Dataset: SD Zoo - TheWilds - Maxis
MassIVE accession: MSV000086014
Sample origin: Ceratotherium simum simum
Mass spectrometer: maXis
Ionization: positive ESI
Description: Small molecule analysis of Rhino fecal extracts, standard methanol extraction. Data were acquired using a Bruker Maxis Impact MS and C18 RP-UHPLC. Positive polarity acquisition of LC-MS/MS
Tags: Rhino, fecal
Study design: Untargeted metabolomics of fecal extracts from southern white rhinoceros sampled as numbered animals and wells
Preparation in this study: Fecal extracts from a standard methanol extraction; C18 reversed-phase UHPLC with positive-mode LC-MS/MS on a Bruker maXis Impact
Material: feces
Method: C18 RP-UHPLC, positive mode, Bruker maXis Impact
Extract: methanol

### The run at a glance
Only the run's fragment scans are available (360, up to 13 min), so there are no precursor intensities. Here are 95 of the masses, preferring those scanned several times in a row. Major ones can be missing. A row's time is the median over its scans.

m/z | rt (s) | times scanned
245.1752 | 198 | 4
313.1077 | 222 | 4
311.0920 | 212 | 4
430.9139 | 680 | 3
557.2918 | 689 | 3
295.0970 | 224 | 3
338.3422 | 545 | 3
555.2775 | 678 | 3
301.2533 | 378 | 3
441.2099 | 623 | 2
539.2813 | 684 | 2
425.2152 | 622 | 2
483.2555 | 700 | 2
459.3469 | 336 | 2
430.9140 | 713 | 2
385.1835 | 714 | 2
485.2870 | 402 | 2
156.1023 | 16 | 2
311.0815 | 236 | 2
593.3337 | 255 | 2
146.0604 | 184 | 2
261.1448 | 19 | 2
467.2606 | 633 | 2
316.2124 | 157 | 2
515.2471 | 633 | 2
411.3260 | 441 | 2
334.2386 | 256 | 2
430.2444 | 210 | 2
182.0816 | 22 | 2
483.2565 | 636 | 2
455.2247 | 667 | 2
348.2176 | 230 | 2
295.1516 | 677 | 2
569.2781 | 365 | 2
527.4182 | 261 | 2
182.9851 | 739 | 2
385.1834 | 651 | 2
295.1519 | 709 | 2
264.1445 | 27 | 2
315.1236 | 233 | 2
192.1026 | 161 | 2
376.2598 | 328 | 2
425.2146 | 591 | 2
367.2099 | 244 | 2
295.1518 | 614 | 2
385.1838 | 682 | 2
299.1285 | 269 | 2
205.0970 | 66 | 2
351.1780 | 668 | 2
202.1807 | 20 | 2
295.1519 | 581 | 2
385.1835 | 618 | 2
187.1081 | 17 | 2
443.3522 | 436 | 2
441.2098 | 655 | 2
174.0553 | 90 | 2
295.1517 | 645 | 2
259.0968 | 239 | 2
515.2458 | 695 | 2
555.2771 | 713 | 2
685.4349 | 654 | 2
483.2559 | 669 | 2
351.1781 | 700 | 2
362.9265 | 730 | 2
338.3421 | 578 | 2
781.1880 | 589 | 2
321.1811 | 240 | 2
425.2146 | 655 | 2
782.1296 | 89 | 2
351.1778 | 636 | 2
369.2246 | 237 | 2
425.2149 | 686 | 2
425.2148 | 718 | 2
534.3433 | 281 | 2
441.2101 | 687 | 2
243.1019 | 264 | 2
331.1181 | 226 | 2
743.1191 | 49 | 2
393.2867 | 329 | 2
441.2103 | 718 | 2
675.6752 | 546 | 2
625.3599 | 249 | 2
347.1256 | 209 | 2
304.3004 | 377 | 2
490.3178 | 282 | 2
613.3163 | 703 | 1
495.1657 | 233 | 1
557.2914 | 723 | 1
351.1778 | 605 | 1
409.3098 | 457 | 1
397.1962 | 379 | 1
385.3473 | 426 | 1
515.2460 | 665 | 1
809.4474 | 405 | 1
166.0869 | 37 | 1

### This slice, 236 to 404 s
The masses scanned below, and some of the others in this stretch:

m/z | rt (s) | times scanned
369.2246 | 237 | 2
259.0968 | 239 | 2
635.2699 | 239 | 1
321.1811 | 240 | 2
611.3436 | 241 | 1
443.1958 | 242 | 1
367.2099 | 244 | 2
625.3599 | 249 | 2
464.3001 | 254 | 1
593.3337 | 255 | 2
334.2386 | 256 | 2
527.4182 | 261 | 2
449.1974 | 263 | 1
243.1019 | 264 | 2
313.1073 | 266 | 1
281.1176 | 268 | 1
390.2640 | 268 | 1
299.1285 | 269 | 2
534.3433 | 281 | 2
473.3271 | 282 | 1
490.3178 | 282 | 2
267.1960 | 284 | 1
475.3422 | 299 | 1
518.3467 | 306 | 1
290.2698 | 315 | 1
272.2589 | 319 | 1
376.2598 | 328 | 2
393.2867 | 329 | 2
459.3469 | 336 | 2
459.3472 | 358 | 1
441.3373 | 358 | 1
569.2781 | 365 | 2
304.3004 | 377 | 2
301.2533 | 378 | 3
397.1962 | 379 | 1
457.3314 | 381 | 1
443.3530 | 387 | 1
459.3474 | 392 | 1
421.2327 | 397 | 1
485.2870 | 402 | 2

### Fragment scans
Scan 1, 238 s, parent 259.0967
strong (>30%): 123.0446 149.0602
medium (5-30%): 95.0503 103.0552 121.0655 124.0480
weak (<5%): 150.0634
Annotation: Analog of Equol (Oc1ccc(C2COc3cc(O)ccc3C2)cc1); mass difference +15.9949, +O. That gives C15H14O4 ([M+H]+). Likely change: an extra oxygen (hydroxylated or oxidized form). Treat the relationship as a lead only.
Annotated peaks: 149.0602: C9H9O2+; 121.0655: C8H9O+; 103.0552: C8H7+; 95.0503: C6H7O+

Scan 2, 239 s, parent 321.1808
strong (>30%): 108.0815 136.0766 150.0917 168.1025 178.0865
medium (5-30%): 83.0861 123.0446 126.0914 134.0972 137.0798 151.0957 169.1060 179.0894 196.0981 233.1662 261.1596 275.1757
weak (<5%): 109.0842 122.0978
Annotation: Likely formula C17H24N2O4 ([M+H]+, ion C17H25N2O4+).
Annotated peaks: 275.1757: C16H23N2O2+ loss of CH2O2; 261.1596: C15H21N2O2+ loss of C2H4O2; 233.1662: C14H21N2O+ loss of C3H4O3; 196.0981: C10H14NO3+; 178.0865: C10H12NO2+; 168.1025: C9H14NO2+; 150.0917: C9H12NO+; 136.0766: C8H10NO+; 134.0972: C9H12N+; 126.0914: C7H12NO+; 122.0978: C8H12N+; 108.0815: C7H10N+; 83.0861: C6H11+

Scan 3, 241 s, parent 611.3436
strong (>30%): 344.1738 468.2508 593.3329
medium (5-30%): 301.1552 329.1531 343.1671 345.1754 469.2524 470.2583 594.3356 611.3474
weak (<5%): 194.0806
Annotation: Likely formula C33H46N4O7 ([M+H]+, ion C33H47N4O7+). Likely class: Tetrapyrroles and derivatives.
Possible structures for C33H46N4O7 [M+H]+ (probability): CCC1C(C=C2NC(Cc3[nH]c(CC4NC(=O)C(C(C)O)=C4C)c(C)c3CCC(=O)O)=C(CCC(=O)O)C2C)NC(=O)C1C (0.06); CC=C1C(O)NC(Cc2[nH]c(C=c3[nH]c(=C(O)C4NC(=O)C(C)C4CC)c(C)c3CCC(=O)O)c(CCC(=O)O)c2C)C1C (0.06); not listed (0.88)
Annotated peaks: 593.3329: C33H45N4O6+ loss of H2O; 468.2508: C26H34N3O5+; 344.1738: C19H24N2O4+•; 343.1671: C19H23N2O4+; 301.1552: C17H21N2O3+

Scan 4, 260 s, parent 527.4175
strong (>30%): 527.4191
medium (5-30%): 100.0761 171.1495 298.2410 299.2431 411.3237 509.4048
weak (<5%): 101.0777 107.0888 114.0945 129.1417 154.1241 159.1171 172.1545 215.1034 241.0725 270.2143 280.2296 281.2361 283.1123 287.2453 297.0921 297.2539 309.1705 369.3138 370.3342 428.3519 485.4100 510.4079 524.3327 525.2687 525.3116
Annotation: Likely formula C28H54N4O5 ([M+H]+, ion C28H55N4O5+). Likely class: Fatty Acyls.
Annotated peaks: 527.4191: C28H55N4O5+ (precursor); 509.4048: C28H53N4O4+ loss of H2O; 485.4100: C26H53N4O4+ loss of C2H2O; 411.3237: C23H43N2O4+; 370.3342: C22H44NO3+; 297.2539: C17H33N2O2+; 287.2453: C14H31N4O2+; 280.2296: C17H30NO2+; 215.1034: C9H15N2O4+; 171.1495: C9H19N2O+; 159.1171: C12H15+; 154.1241: C9H16NO+; 100.0761: C5H10NO+

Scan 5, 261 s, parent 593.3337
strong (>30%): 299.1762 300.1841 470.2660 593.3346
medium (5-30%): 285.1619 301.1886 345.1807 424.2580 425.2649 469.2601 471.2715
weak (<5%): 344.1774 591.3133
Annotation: Likely formula C33H44N4O6 ([M+H]+, ion C33H45N4O6+). Likely class: Tetrapyrroles and derivatives.
Possible structures for C33H44N4O6 [M+H]+ (probability): Urobilinogen, CCC1=C(C)C(Cc2[nH]c(Cc3[nH]c(CC4NC(=O)C(C)=C4CC)c(C)c3CCC(=O)O)c(CCC(=O)O)c2C)NC1=O (0.49); CCC=C(C)C(Cc1[nH]c(C=C2N=C(CC3NC(=O)C(C)=C3CC)C(C)=C2CCC(=O)O)c(CCC(=O)O)c1C)NC=O (0.04); not listed (0.47)
Annotated peaks: 593.3346: C33H45N4O6+ (precursor); 470.2660: C26H36N3O5+; 469.2601: C28H37O6+; 425.2649: C22H37N2O6+; 345.1807: C19H25N2O4+; 344.1774: C22H22N3O+; 300.1841: C18H24N2O2+•; 299.1762: C18H23N2O2+; 285.1619: C17H21N2O2+

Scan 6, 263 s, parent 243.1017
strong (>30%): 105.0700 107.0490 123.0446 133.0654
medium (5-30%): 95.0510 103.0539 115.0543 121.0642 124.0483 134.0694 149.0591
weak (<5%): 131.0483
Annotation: Neutral formula C15H14O3 ([M+H]+); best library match Equol, SMILES Oc1ccc(C2COc3cc(O)ccc3C2)cc1. Class: Phenylpropanoids and polyketides > Isoflavonoids.
Annotated peaks: 149.0591: C9H9O2+ from *C1COc2cc(O)ccc2C1; 133.0654: C9H9O+; 107.0490: C7H7O+ hydroxybenzyl; 105.0700: C8H9+; 103.0539: C8H7+

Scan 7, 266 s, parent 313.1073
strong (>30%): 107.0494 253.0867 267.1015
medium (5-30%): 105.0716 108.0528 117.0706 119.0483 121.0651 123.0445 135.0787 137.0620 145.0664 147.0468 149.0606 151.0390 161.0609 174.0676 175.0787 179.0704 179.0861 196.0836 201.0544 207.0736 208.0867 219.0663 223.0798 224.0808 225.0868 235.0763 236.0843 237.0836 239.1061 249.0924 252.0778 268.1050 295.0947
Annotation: C18H16O5, [M+H]+: Puerol B or an isomer (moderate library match). COc1ccc(C2=CC(=O)OC2Cc2ccc(O)cc2)c(O)c1. Class: Benzenoids > Phenols.
Annotated peaks: 267.1015: C17H15O3+ loss of CH2O2; 253.0867: C16H13O3+ loss of C2H4O2; 252.0778: C16H12O3+•; 249.0924: C17H13O2+ loss of CH2O2 + H2O; 239.1061: C16H15O2+ loss of C2H2O3; 236.0843: C16H12O2+•; 235.0763: C16H11O2+ loss of C2H6O3; 219.0663: C12H11O4+ loss of C6H6O; 201.0544: C12H9O3+; 161.0609: C10H9O2+; 151.0390: C8H7O3+; 149.0606: C9H9O2+; 121.0651: C8H9O+; 107.0494: C7H7O+

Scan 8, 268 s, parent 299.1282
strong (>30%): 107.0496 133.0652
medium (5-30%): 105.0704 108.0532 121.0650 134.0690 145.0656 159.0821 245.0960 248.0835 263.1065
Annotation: Putatively Enterolactone (C18H18O4, [M+H]+): c1ccc(CC2C(=O)OCC2Cc2cccc(O)c2)cc1O. Class: Furanoid lignans.
Annotated peaks: 263.1065: C18H15O2+ loss of 2 H2O; 245.0960: C18H13O+ loss of 3 H2O; 145.0656: C10H9O+; 133.0652: C9H9O+; 121.0650: C8H9O+; 107.0496: C7H7O+ from *Cc1cccc(O)c1; 105.0704: C8H9+

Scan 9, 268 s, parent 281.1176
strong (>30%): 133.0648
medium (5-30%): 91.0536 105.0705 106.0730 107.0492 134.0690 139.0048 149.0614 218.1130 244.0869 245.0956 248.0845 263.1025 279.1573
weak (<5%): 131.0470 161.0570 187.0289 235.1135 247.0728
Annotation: The ion is C18H17O3+. Likely class: Furanoid lignans. This scan alone may not settle the call.
Annotated peaks: 245.0956: C18H13O+ loss of 2 H2O; 235.1135: C17H15O+ loss of CH2O2; 133.0648: C9H9O+; 107.0492: C7H7O+; 105.0705: C8H9+; 91.0536: C7H7+

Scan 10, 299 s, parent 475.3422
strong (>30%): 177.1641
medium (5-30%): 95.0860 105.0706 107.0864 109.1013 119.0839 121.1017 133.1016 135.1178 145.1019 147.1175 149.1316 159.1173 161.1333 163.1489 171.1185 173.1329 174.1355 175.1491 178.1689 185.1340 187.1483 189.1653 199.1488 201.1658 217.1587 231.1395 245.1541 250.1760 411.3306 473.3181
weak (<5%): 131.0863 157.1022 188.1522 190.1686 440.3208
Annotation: Likely formula C29H46O5 ([M+H]+, ion C29H47O5+).
Annotated peaks: 245.1541: C16H21O2+; 231.1395: C15H19O2+; 217.1587: C15H21O+; 199.1488: C15H19+; 189.1653: C14H21+; 187.1483: C14H19+; 185.1340: C14H17+; 177.1641: C13H21+; 175.1491: C13H19+; 173.1329: C13H17+; 163.1489: C12H19+; 161.1333: C12H17+; 159.1173: C12H15+; 157.1022: C12H13+; 147.1175: C11H15+; 145.1019: C11H13+; 135.1178: C10H15+; 133.1016: C10H13+; 131.0863: C10H11+; 121.1017: C9H13+; 109.1013: C8H13+; 107.0864: C8H11+; 105.0706: C8H9+; 95.0860: C7H11+

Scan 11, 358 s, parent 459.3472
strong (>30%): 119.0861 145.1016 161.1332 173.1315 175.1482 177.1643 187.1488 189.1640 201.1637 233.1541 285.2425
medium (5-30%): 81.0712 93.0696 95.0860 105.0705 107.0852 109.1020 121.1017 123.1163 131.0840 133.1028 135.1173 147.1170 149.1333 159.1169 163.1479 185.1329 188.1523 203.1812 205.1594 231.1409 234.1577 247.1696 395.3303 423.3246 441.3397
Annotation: Likely formula C29H46O4 ([M+H]+, ion C29H47O4+). Likely class: Prenol lipids.
Annotated peaks: 441.3397: C29H45O3+ loss of H2O; 423.3246: C29H43O2+ loss of 2 H2O; 395.3303: C28H43O+ loss of CH2O2 + H2O; 285.2425: C17H33O3+; 247.1696: C16H23O2+; 233.1541: C15H21O2+; 205.1594: C14H21O+; 203.1812: C15H23+; 201.1637: C15H21+; 189.1640: C14H21+; 187.1488: C14H19+; 185.1329: C14H17+; 177.1643: C13H21+; 175.1482: C13H19+; 163.1479: C12H19+; 161.1332: C12H17+; 159.1169: C12H15+; 149.1333: C11H17+; 147.1170: C11H15+; 145.1016: C11H13+; 135.1173: C10H15+; 123.1163: C9H15+; 121.1017: C9H13+; 119.0861: C9H11+; 109.1020: C8H13+; 107.0852: C8H11+; 105.0705: C8H9+; 95.0860: C7H11+; 93.0696: C7H9+; 81.0712: C6H9+

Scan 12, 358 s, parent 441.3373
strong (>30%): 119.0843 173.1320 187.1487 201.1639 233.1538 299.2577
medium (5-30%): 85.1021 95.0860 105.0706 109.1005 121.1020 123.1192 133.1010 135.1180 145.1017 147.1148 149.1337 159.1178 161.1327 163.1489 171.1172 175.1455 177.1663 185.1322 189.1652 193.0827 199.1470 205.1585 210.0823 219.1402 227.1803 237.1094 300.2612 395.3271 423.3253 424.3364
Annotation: Elutes with scan 11, and together they fit one molecule, C29H46O4, as [M+H]+ there and [M+H-H2O]+ here. So this ion is probably C29H45O3+.
Possible structures for C29H44O3 [M+H]+ (probability): Akebonic Acid, C=C1CCC2(C(=O)O)CCC3(C)C(=CCC4C5(C)CCC(O)C(C)(C)C5CCC43C)C2C1 (0.12); not listed (0.88)
Annotated peaks: 424.3364: C29H44O2+•; 423.3253: C29H43O2+ loss of H2O; 299.2577: C18H35O3+; 233.1538: C15H21O2+; 227.1803: C17H23+; 205.1585: C14H21O+; 201.1639: C15H21+; 189.1652: C14H21+; 187.1487: C14H19+; 185.1322: C14H17+; 173.1320: C13H17+; 171.1172: C13H15+; 163.1489: C12H19+; 161.1327: C12H17+; 159.1178: C12H15+; 149.1337: C11H17+; 145.1017: C11H13+; 135.1180: C10H15+; 133.1010: C10H13+; 121.1020: C9H13+; 109.1005: C8H13+; 105.0706: C8H9+; 95.0860: C7H11+; 85.1021: C6H13+

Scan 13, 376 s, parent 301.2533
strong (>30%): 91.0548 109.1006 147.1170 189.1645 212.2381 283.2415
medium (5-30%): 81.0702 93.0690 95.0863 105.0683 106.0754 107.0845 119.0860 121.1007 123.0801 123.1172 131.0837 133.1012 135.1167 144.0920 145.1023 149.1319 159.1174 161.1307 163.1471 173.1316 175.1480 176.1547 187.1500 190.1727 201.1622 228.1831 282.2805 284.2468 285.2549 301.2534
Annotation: [M+H]+ of C21H32O; a weak lead is Allylestrenol, C=CCC1(O)CCC2C3CCC4=CCCCC4C3CCC21C or something close to it.
Possible structures for C21H32O [M+H]+ (probability): Allylestrenol, C=CCC1(O)CCC2C3CCC4=CCCCC4C3CCC21C (0.34); 5alpha-Pregn-2-en-20-one, CC(=O)C1CCC2C3CCC4CC=CCC4(C)C3CCC12C (0.13); CC=C1CCC2C3CCC4CC(O)CCC4(C)C3=CCC12C (0.13); henicosa-6,9,12,15,18-pentaen-2-one, CCC=CCC=CCC=CCC=CCC=CCCCC(C)=O (0.06); not listed (0.34)
Annotated peaks: 301.2534: C21H33O+ (precursor); 283.2415: C21H31+ loss of H2O; 189.1645: C14H21+; 175.1480: C13H19+; 159.1174: C12H15+; 149.1319: C11H17+; 147.1170: C11H15+; 145.1023: C11H13+; 135.1167: C10H15+; 133.1012: C10H13+; 123.1172: C9H15+; 123.0801: C8H11O+; 121.1007: C9H13+; 119.0860: C9H11+; 109.1006: C8H13+; 95.0863: C7H11+; 91.0548: C7H7+; 81.0702: C6H9+

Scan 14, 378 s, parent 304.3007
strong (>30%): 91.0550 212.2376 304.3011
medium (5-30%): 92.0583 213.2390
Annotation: Benzododecinium, CCCCCCCCCCCC[N+](C)(C)Cc1ccccc1 or a close isomer (C21H38N, [M]+). Likely class: Benzene and substituted derivatives.
Annotated peaks: 304.3011: C21H38N+ (precursor); 212.2376: C14H30N+ loss of C7H8; 91.0550: C7H7+

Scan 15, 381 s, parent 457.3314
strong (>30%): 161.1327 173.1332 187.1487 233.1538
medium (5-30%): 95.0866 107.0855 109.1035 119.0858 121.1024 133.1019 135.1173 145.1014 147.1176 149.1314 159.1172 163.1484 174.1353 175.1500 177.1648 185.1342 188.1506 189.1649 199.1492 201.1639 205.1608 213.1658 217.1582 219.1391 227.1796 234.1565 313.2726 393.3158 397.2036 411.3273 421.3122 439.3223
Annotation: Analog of Platanic acid (CC(=O)C1CCC2(C(=O)O)CCC3(C)C(CCC4C5(C)CCC(O)C(C)(C)C5CCC43C)C12); mass difference -2.0157, -H2. Likely C29H44O4, observed as [M+H]+. The link is tentative.
Annotated peaks: 439.3223: C29H43O3+ loss of H2O; 421.3122: C29H41O2+ loss of 2 H2O; 411.3273: C28H43O2+ loss of CH2O2; 393.3158: C28H41O+ loss of CH2O2 + H2O; 233.1538: C15H21O2+; 219.1391: C14H19O2+; 213.1658: C16H21+; 201.1639: C15H21+; 199.1492: C15H19+; 189.1649: C14H21+; 187.1487: C14H19+; 185.1342: C14H17+; 177.1648: C13H21+; 173.1332: C13H17+; 163.1484: C12H19+; 161.1327: C12H17+; 159.1172: C12H15+; 147.1176: C11H15+; 145.1014: C11H13+; 135.1173: C10H15+; 133.1019: C10H13+; 121.1024: C9H13+; 119.0858: C9H11+; 107.0855: C8H11+; 95.0866: C7H11+

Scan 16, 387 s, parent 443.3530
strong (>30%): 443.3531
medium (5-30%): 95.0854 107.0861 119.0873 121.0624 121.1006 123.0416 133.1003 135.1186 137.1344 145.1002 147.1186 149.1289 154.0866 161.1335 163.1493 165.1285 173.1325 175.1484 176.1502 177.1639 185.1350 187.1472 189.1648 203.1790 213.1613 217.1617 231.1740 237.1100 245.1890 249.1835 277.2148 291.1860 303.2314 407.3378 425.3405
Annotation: The ion is C29H47O3+.
Annotated peaks: 443.3531: C29H47O3+ (precursor); 425.3405: C29H45O2+ loss of H2O; 303.2314: C20H31O2+; 245.1890: C17H25O+; 231.1740: C16H23O+; 203.1790: C15H23+; 189.1648: C14H21+; 177.1639: C13H21+; 175.1484: C13H19+; 173.1325: C13H17+; 165.1285: C11H17O+; 163.1493: C12H19+; 161.1335: C12H17+; 121.1006: C9H13+; 107.0861: C8H11+; 95.0854: C7H11+

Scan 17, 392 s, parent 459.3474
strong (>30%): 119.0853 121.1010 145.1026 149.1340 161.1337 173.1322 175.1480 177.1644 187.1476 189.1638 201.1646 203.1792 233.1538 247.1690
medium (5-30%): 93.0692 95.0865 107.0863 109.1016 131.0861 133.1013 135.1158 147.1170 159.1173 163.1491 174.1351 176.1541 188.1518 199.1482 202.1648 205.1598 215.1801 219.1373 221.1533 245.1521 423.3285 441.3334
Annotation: Likely formula C29H46O4 ([M+H]+, ion C29H47O4+).
Annotated peaks: 423.3285: C29H43O2+ loss of 2 H2O; 247.1690: C16H23O2+; 233.1538: C15H21O2+; 221.1533: C14H21O2+; 219.1373: C14H19O2+; 215.1801: C16H23+; 205.1598: C14H21O+; 203.1792: C15H23+; 201.1646: C15H21+; 199.1482: C15H19+; 189.1638: C14H21+; 187.1476: C14H19+; 177.1644: C13H21+; 175.1480: C13H19+; 173.1322: C13H17+; 163.1491: C12H19+; 161.1337: C12H17+; 159.1173: C12H15+; 147.1170: C11H15+; 145.1026: C11H13+; 133.1013: C10H13+; 131.0861: C10H11+; 121.1010: C9H13+; 119.0853: C9H11+; 109.1016: C8H13+; 107.0863: C8H11+; 95.0865: C7H11+; 93.0692: C7H9+

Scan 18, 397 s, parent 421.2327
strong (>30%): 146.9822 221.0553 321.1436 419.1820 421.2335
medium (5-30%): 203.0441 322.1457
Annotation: Likely formula C18H39O7P ([M+Na]+, ion C18H39NaO7P+).
Possible structures for C18H39O7P [M+Na]+ (probability): Tri(butoxyethyl)phosphate, CCCCOCCOP(=O)(OCCOCCCC)OCCOCCCC (0.17); not listed (0.83)
Annotated peaks: 421.2335: C18H39NaO7P+ (precursor); 321.1436: C12H27NaO6P+; 221.0553: C6H15NaO5P+; 203.0441: C6H13NaO4P+; 146.9822: C2H5NaO4P+

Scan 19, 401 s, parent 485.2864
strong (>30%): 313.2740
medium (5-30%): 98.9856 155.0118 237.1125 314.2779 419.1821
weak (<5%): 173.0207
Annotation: Tentative: LPG 16:0 (C22H45O9P, [M+H]+).
Annotated peaks: 313.2740: C19H37O3+; 173.0207: C3H10O6P+; 155.0118: C3H8O5P+

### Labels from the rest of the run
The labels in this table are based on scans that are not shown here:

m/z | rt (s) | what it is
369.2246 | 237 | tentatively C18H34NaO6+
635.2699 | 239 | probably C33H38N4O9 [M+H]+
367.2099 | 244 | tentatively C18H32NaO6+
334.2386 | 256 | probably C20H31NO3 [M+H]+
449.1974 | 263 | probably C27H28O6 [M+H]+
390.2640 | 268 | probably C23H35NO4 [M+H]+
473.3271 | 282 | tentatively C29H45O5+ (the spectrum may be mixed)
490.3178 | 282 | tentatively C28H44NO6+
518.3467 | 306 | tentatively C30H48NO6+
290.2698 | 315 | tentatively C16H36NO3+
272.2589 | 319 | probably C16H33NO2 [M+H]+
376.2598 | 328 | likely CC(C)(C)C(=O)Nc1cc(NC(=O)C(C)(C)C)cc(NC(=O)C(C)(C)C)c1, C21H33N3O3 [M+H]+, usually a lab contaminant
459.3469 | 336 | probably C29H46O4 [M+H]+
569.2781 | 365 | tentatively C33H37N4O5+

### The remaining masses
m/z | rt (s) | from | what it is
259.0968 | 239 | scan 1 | probably C15H14O4 [M+H]+
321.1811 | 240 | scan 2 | probably C17H24N2O4 [M+H]+
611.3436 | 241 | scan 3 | probably C33H46N4O7 [M+H]+
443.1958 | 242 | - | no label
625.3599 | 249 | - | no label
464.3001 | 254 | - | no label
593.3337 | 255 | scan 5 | probably C33H44N4O6 [M+H]+
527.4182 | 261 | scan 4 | probably C28H54N4O5 [M+H]+
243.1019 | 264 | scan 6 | putatively Equol, C15H14O3 [M+H]+
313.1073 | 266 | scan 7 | tentatively Puerol B or an isomer, C18H16O5 [M+H]+
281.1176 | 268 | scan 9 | probably C18H17O3+
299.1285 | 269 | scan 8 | putatively Enterolactone, C18H18O4 [M+H]+
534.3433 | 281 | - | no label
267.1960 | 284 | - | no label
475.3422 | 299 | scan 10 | probably C29H46O5 [M+H]+
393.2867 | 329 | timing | probably [M+NH4]+ of the molecule that gives 376.2598 (C21H33N3O3), usually a lab contaminant
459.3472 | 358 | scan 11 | probably C29H46O4 [M+H]+
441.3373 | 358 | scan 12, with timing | probably [M+H-H2O]+ of the molecule that gives 459.3472 (C29H46O4)
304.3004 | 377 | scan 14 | Benzododecinium or an isomer, C21H38N [M]+, usually a lab contaminant
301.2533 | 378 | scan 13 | tentatively Allylestrenol or an isomer, C21H32O [M+H]+
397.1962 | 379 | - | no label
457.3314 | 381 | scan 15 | probably C29H44O4 [M+H]+
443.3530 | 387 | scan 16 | C29H47O3+
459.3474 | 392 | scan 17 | probably C29H46O4 [M+H]+
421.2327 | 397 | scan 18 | probably C18H39O7P [M+Na]+
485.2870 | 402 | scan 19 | tentatively LPG 16:0 or an isomer, C22H45O9P [M+H]+

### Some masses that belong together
- At 328 s, 2 masses probably come from one molecule, likely CC(C)(C)C(=O)Nc1cc(NC(=O)C(C)(C)C)cc(NC(=O)C(C)(C)C)c1 (C21H33N3O3), usually a lab contaminant: 376.2598 [M+H]+ and 393.2867 [M+NH4]+.
- At 358 s, 2 masses probably come from one molecule, C29H46O4: 459.3472 [M+H]+ and 441.3373 [M+H-H2O]+.